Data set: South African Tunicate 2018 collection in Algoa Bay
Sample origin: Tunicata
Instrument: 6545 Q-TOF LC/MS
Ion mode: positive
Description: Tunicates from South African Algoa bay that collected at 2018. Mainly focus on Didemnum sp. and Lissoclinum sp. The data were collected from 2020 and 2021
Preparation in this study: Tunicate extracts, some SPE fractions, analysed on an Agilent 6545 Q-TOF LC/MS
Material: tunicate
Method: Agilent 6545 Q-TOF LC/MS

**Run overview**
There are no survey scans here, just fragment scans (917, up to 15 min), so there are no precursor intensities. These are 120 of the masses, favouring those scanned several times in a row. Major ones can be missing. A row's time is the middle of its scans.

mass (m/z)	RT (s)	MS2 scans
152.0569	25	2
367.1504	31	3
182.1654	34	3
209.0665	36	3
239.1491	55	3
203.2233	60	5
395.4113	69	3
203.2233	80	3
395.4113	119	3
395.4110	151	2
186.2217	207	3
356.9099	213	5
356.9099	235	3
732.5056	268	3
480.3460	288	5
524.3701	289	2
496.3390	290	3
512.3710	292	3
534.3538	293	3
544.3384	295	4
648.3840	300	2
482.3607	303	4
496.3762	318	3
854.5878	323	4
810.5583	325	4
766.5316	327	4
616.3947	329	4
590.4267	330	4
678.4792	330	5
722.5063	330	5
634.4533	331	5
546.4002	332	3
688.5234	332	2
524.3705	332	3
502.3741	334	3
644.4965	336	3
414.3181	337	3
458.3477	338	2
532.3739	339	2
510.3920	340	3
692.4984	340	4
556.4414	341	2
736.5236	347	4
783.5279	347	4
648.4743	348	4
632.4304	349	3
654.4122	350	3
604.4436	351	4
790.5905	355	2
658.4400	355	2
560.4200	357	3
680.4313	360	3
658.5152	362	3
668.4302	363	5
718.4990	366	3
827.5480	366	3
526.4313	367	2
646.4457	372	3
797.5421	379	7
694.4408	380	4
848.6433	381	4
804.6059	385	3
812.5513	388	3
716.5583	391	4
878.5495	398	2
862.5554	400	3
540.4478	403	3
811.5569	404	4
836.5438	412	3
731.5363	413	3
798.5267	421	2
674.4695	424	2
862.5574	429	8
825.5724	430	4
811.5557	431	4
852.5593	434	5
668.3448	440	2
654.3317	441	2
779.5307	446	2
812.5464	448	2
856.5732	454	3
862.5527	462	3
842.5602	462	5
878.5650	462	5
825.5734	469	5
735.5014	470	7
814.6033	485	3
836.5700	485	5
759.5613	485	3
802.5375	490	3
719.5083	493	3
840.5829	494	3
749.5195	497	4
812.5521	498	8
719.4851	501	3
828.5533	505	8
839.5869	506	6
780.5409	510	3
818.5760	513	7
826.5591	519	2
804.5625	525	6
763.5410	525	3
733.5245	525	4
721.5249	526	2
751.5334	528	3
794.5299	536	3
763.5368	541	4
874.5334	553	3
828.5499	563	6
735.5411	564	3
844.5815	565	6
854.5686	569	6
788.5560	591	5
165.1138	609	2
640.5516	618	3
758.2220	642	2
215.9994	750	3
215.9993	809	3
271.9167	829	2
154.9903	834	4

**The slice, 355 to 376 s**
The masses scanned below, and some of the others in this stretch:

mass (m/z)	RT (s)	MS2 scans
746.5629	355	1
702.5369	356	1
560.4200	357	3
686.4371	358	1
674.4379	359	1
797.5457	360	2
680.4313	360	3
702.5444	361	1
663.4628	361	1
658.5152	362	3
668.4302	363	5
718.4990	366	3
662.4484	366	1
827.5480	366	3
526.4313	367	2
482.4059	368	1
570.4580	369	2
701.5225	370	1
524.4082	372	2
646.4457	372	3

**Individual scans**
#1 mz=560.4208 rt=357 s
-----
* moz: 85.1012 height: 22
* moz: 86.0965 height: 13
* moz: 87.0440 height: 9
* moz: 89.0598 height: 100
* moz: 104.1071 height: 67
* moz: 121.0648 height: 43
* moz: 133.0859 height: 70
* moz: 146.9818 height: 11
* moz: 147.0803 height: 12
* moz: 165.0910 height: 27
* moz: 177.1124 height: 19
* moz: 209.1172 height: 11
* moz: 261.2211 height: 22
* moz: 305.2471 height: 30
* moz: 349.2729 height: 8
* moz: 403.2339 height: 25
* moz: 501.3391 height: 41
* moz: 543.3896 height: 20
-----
By mass alone: 121.0648 C8H9O+, 104.1071 C5H14NO+, 89.0598 C4H9O2+, 87.0440 C4H7O2+, 86.0965 C5H12N+, 85.1012 C6H13+.

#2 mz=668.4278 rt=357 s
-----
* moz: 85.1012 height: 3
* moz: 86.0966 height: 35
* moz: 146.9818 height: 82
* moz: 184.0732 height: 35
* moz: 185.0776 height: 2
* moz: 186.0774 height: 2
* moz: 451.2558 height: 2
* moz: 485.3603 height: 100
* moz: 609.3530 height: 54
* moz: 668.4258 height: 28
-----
Ion C34H64NNaO8P+, likely [M+Na]+ of C34H64NO8P; structure open. Confidence 0.97. Likely class: Glycerophospholipids.
Annotated peaks:
- 86.0966 = C5H12N+
- 146.9818 = C2H5NaO4P+
- 609.3530 = C31H55NaO8P+ (loss of C3H9N)
- 668.4258 = C34H64NNaO8P+ (precursor)

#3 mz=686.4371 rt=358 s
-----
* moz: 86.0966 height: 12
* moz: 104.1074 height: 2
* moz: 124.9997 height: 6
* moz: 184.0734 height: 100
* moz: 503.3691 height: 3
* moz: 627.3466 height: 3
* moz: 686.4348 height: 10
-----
Ion formula probably C36H65NO9P+. Confidence 0.63. Likely class: Glycerophospholipids.
Annotated peaks:
- 86.0966 = C5H12N+
- 124.9997 = C2H6O4P+
- 686.4348 = C36H65NO9P+ (precursor)

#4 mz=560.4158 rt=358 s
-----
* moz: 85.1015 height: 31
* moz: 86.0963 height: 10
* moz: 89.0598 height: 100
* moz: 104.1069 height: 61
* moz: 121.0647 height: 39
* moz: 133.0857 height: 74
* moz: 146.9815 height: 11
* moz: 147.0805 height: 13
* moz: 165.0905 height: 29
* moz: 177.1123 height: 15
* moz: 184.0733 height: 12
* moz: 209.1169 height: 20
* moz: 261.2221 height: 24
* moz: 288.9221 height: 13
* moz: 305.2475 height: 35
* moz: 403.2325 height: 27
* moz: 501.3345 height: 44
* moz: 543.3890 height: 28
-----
The ion is C30H58NO8+. A better scan would help confirm this. Confidence 0.93.
Annotated peaks:
- 85.1015 = C6H13+
- 121.0647 = C8H9O+
- 147.0805 = C10H11O+
- 165.0905 = C10H13O2+
- 209.1169 = C12H17O3+
- 261.2221 = C18H29O+
- 305.2475 = C20H33O2+
- 403.2325 = C20H35O8+
- 543.3890 = C30H55O8+ (loss of NH3)

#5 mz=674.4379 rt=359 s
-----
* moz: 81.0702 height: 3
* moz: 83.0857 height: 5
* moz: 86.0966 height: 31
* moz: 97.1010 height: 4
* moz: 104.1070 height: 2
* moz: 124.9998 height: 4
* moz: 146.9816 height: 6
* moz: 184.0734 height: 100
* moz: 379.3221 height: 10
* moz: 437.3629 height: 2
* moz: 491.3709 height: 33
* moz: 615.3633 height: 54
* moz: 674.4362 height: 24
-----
Formula candidates: C33H66NNaO9P+ 0.50; C37H60N3O8+ 0.14. The first would be C33H66NO9P as [M+Na]+. Assuming C33H66NNaO9P+: fragment formulas: 615.3633 C30H57NaO9P+, 379.3221 C24H43O3+, 146.9816 C2H5NaO4P+, 97.1010 C7H13+, 86.0966 C5H12N+, 83.0857 C6H11+. Mass differences fit C3H9N to 615.3633.

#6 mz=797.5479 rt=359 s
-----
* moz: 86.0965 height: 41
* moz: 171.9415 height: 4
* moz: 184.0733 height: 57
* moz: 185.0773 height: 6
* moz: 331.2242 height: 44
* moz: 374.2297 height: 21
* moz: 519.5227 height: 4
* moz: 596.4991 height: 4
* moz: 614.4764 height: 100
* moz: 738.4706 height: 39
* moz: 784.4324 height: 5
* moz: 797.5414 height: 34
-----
Ion C41H79N2NaO9P+, likely [M+Na]+ of C41H79N2O9P; structure open. Confidence 0.93. Likely class: Sphingolipids.
Ranked candidates for C41H79N2O9P [M+Na]+:
- SM(d16:1/PGF1alpha), CCCCCCCCCCCC=CC(O)C(COP(=O)([O-])OCC[N+](C)(C)C)NC(=O)CCCCCCC1C(O)CC(O)C1C=CC(O)CCCCC 12%
- CCCCCCCCCCCCCCCC(O)C(COP(=O)([O-])OCC[N+](C)(C)C)NC(=O)CC=CCC1C(O)CC(O)C1C=CC(O)CCCCC 8%
- something else 80%
Annotated peaks:
- 86.0965 = C5H12N+
- 738.4706 = C38H70NNaO9P+ (loss of C3H9N)
- 797.5414 = C41H79N2NaO9P+ (precursor)

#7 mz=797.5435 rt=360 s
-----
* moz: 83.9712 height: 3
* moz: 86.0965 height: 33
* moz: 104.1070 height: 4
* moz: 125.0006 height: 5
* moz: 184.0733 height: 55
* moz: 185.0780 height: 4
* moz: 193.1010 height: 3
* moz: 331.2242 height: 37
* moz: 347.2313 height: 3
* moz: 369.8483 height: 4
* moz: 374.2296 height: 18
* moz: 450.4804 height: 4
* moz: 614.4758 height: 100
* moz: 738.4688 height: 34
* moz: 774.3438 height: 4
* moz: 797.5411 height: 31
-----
Ion C41H79N2NaO9P+, likely [M+Na]+ of C41H79N2O9P; structure open. Confidence 0.92. Likely class: Sphingolipids.
Ranked candidates for C41H79N2O9P [M+Na]+:
- SM(d16:1/PGF1alpha), CCCCCCCCCCCC=CC(O)C(COP(=O)([O-])OCC[N+](C)(C)C)NC(=O)CCCCCCC1C(O)CC(O)C1C=CC(O)CCCCC 12%
- CCCCCCCCCCCCCCCC(O)C(COP(=O)([O-])OCC[N+](C)(C)C)NC(=O)CC=CCC1C(O)CC(O)C1C=CC(O)CCCCC 8%
- something else 80%
Annotated peaks:
- 86.0965 = C5H12N+
- 104.1070 = C5H14NO+
- 738.4688 = C38H70NNaO9P+ (loss of C3H9N)
- 797.5411 = C41H79N2NaO9P+ (precursor)

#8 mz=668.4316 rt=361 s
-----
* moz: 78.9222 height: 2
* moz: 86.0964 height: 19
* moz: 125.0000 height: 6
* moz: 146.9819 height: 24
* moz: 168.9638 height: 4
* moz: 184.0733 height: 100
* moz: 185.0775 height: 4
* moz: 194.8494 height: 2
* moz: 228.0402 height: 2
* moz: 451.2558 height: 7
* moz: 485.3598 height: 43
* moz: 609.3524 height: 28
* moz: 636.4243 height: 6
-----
The ion is C34H64NNaO8P+. Confidence 0.97. Likely class: Glycerophospholipids.
Annotated peaks:
- 86.0964 = C5H12N+
- 146.9819 = C2H5NaO4P+
- 609.3524 = C31H55NaO8P+ (loss of C3H9N)

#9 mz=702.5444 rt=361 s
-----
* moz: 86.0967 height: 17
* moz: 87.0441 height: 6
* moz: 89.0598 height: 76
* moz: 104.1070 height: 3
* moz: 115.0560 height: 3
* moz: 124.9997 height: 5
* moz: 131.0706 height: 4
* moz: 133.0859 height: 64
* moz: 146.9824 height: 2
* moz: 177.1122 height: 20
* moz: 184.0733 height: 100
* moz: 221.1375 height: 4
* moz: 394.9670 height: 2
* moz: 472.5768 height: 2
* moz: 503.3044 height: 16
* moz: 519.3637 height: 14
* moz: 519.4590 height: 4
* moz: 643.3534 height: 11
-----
By mass alone: 133.0859 C6H13O3+, 89.0598 C4H9O2+, 87.0441 C4H7O2+, 86.0967 C5H12N+.

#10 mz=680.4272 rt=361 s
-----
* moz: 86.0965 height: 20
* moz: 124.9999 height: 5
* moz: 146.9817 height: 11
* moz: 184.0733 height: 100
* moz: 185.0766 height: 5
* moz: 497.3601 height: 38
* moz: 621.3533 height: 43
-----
Ion formula probably C35H64NNaO8P+. Another ion of the same compound would help confirm this. Confidence 0.57.
Annotated peaks:
- 86.0965 = C5H12N+
- 146.9817 = C2H5NaO4P+
- 621.3533 = C32H55NaO8P+ (loss of C3H9N)

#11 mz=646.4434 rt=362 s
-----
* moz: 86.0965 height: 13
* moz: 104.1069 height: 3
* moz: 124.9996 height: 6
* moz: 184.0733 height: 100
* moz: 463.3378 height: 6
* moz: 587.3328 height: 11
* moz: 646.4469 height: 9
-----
Level 3: PC 26:2 | C34H64NO8P | [M+H]+.
Annotated peaks:
- 86.0965 = C5H12N+
- 124.9996 = C2H6O4P+
- 646.4469 = C34H65NO8P+ (precursor)

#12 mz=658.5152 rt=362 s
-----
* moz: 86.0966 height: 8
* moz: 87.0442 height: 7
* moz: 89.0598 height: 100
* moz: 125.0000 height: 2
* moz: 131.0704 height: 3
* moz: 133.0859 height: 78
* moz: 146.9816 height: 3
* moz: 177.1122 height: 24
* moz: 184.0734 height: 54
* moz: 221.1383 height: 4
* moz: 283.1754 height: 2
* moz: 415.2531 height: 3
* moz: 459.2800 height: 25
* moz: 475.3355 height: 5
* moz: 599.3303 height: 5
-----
By mass alone: 133.0859 C6H13O3+, 89.0598 C4H9O2+, 87.0442 C4H7O2+, 86.0966 C5H12N+.

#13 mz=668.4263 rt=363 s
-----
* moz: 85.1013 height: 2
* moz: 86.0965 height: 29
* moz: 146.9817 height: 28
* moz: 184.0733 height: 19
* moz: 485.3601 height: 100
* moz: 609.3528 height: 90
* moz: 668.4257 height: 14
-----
Ion C34H64NNaO8P+, likely [M+Na]+ of C34H64NO8P; structure open. Confidence 0.97. Likely class: Glycerophospholipids.
Annotated peaks:
- 86.0965 = C5H12N+
- 146.9817 = C2H5NaO4P+
- 609.3528 = C31H55NaO8P+ (loss of C3H9N)
- 668.4257 = C34H64NNaO8P+ (precursor)

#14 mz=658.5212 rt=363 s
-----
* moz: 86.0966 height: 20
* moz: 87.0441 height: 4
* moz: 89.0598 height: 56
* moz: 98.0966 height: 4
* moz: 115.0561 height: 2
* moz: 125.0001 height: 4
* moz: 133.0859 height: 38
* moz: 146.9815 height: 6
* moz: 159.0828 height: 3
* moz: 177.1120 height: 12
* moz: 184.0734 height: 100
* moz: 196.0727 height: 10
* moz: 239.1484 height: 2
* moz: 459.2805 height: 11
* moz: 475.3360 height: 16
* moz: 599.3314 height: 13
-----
By mass alone: 133.0859 C6H13O3+, 89.0598 C4H9O2+, 86.0966 C5H12N+.

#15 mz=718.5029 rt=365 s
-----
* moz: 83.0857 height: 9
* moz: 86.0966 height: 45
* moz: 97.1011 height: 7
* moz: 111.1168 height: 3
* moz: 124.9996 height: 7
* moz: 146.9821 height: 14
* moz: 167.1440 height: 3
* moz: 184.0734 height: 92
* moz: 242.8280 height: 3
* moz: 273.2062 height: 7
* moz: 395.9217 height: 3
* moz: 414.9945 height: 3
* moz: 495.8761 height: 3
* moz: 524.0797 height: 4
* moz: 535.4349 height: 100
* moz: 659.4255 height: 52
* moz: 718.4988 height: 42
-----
By mass alone: 97.1011 C7H13+, 86.0966 C5H12N+, 83.0857 C6H11+.

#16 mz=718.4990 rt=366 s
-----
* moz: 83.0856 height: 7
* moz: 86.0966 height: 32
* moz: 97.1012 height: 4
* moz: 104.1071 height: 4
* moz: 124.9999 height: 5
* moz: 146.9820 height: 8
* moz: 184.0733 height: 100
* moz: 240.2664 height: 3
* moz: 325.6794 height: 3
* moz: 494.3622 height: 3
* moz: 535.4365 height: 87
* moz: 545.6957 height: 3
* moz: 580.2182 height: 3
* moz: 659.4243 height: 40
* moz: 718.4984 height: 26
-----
Formula candidates: C36H74NNaO9P+ 0.37. Mass differences fit C3H9N to 659.4243. By mass alone: 86.0966 C5H12N+, 83.0856 C6H11+.

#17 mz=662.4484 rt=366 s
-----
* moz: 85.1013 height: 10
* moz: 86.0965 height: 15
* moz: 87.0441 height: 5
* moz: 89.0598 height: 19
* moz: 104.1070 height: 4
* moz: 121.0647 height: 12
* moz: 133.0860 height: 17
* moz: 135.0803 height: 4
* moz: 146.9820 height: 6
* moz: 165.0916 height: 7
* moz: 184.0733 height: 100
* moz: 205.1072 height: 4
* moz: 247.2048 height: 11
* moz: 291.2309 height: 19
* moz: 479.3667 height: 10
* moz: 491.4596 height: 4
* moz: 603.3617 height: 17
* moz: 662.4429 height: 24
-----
By mass alone: 165.0916 C10H13O2+, 133.0860 C6H13O3+, 89.0598 C4H9O2+, 87.0441 C4H7O2+, 86.0965 C5H12N+, 85.1013 C6H13+.

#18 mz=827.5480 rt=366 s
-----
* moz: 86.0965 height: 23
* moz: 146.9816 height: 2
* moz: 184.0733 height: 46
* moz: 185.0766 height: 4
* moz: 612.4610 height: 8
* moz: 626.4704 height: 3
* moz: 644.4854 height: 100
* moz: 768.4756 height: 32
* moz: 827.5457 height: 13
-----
Mass differences fit C3H9N to 768.4756. By mass alone: 86.0965 C5H12N+.

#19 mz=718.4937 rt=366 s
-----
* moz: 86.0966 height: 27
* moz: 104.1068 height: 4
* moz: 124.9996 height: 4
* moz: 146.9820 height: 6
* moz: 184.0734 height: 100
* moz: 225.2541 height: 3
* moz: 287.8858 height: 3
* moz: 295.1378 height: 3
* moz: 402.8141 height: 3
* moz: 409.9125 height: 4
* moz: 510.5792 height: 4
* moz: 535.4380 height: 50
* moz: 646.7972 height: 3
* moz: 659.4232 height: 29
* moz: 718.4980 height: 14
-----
Ion formula probably C43H70NNaO4P+. Confidence 0.74.
Annotated peaks:
- 86.0966 = C5H12N+
- 146.9820 = C2H5NaO4P+
- 659.4232 = C40H61NaO4P+ (loss of C3H9N)
- 718.4980 = C43H70NNaO4P+ (precursor)

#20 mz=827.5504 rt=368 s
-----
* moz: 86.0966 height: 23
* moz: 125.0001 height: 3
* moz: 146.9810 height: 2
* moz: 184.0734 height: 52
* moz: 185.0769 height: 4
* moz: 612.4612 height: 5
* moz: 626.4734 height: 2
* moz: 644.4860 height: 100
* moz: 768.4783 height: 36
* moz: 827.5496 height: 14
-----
Mass differences fit C3H9N to 768.4783. By mass alone: 86.0966 C5H12N+.

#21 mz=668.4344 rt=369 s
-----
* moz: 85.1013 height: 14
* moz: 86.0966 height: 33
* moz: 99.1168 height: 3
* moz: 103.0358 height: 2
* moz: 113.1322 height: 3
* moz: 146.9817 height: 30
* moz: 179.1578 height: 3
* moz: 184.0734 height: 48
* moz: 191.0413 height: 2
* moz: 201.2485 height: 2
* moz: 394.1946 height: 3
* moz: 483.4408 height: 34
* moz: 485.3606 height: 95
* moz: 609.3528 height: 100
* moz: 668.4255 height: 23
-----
By mass alone: 86.0966 C5H12N+, 85.1013 C6H13+.

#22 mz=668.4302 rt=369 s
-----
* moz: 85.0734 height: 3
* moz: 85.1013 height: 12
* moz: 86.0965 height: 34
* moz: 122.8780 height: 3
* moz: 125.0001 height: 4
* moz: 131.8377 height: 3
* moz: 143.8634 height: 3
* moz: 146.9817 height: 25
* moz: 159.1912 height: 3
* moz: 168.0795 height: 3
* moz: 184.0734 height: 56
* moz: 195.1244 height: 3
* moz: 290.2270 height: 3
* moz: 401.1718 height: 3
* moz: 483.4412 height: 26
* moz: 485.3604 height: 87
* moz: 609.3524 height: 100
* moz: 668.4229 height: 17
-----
Ion C34H64NNaO8P+, likely [M+Na]+ of C34H64NO8P; structure open. Confidence 0.96. Likely class: Glycerophospholipids.
Annotated peaks:
- 85.1013 = C6H13+
- 86.0965 = C5H12N+
- 146.9817 = C2H5NaO4P+
- 483.4412 = C30H59O4+
- 609.3524 = C31H55NaO8P+ (loss of C3H9N)
- 668.4229 = C34H64NNaO8P+ (precursor)

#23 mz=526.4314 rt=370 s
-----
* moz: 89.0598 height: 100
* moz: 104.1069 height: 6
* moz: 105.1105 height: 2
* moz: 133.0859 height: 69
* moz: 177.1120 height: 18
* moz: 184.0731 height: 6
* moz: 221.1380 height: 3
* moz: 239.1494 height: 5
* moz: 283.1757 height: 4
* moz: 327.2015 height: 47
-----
Ion C27H60NO8+, likely [M+NH4]+ of C27H56O8; structure open. Confidence 0.99. Likely class: Organooxygen compounds.
Ranked candidates for C27H56O8 [M+NH4]+:
- CCCCCCCCCCCCCOCCOCCOCCOCCOCCOCCOCCO 19%
- CCCCCCCCCCCC(C)OCCOCCOCCOCCOCCOCCOCCO (in silico) 10%
- something else 71%
Annotated peaks:
- 239.1494 = C10H23O6+
- 283.1757 = C12H27O7+
- 327.2015 = C14H31O8+

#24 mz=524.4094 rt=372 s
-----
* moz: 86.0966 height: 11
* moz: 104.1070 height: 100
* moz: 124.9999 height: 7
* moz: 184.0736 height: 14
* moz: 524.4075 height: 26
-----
The ion is C27H59NO6P+. Confidence 1.00. Likely class: Glycerophospholipids.
Annotated peaks:
- 86.0966 = C5H12N+
- 104.1070 = C5H14NO+
- 124.9999 = C2H6O4P+
- 524.4075 = C27H59NO6P+ (precursor)

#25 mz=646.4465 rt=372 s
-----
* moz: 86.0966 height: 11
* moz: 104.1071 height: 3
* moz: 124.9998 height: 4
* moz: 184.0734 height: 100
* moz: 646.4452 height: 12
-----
[M+H]+ of PC 26:2, C34H64NO8P (rule-based lipid annotation). Sum composition; the individual chains are not resolved.
Annotated peaks:
- 86.0966 = C5H12N+
- 124.9998 = C2H6O4P+
- 646.4452 = C34H65NO8P+ (precursor)

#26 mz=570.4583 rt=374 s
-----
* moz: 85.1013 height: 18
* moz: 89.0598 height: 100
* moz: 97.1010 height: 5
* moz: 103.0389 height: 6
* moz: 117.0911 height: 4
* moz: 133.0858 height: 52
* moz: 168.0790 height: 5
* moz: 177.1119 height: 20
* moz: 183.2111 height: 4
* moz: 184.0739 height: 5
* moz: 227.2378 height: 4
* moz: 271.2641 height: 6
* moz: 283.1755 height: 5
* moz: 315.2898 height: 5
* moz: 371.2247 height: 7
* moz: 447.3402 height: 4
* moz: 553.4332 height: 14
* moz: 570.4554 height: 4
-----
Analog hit: Polidocanol | CCCCCCCCCCCCOCCOCCOCCOCCOCCOCCOCCOCCOCCO | [M+NH4]+ | delta -30.0106 | -CH2O. That gives C29H60O9 ([M+NH4]+). Treat the relationship as a lead only.
Annotated peaks:
- 85.1013 = C6H13+
- 89.0598 = C4H9O2+
- 97.1010 = C7H13+
- 117.0911 = C6H13O2+
- 133.0858 = C6H13O3+
- 177.1119 = C8H17O4+
- 183.2111 = C13H27+
- 227.2378 = C15H31O+
- 271.2641 = C17H35O2+
- 283.1755 = C12H27O7+
- 553.4332 = C29H61O9+ (loss of NH3)
- 570.4554 = C29H64NO9+ (precursor)

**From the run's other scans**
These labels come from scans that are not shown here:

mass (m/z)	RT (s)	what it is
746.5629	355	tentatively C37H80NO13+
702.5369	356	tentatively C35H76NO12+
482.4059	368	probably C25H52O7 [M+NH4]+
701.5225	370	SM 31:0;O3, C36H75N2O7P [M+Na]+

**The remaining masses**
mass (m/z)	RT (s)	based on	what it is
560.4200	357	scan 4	probably C30H58NO8+
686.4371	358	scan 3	tentatively C36H65NO9P+
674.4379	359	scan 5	unassigned
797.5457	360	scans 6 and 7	probably C41H79N2O9P [M+Na]+
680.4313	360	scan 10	tentatively C35H64NNaO8P+
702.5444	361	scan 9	unassigned
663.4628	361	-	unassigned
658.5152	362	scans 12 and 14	unassigned
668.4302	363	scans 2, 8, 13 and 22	probably C34H64NO8P [M+Na]+
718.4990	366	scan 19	tentatively C43H70NNaO4P+
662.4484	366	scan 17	unassigned
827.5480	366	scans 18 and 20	unassigned
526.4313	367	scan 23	probably C27H56O8 [M+NH4]+
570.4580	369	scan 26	probably C29H60O9 [M+NH4]+
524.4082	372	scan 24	C27H59NO6P+
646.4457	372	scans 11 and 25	PC 26:2, C34H64NO8P [M+H]+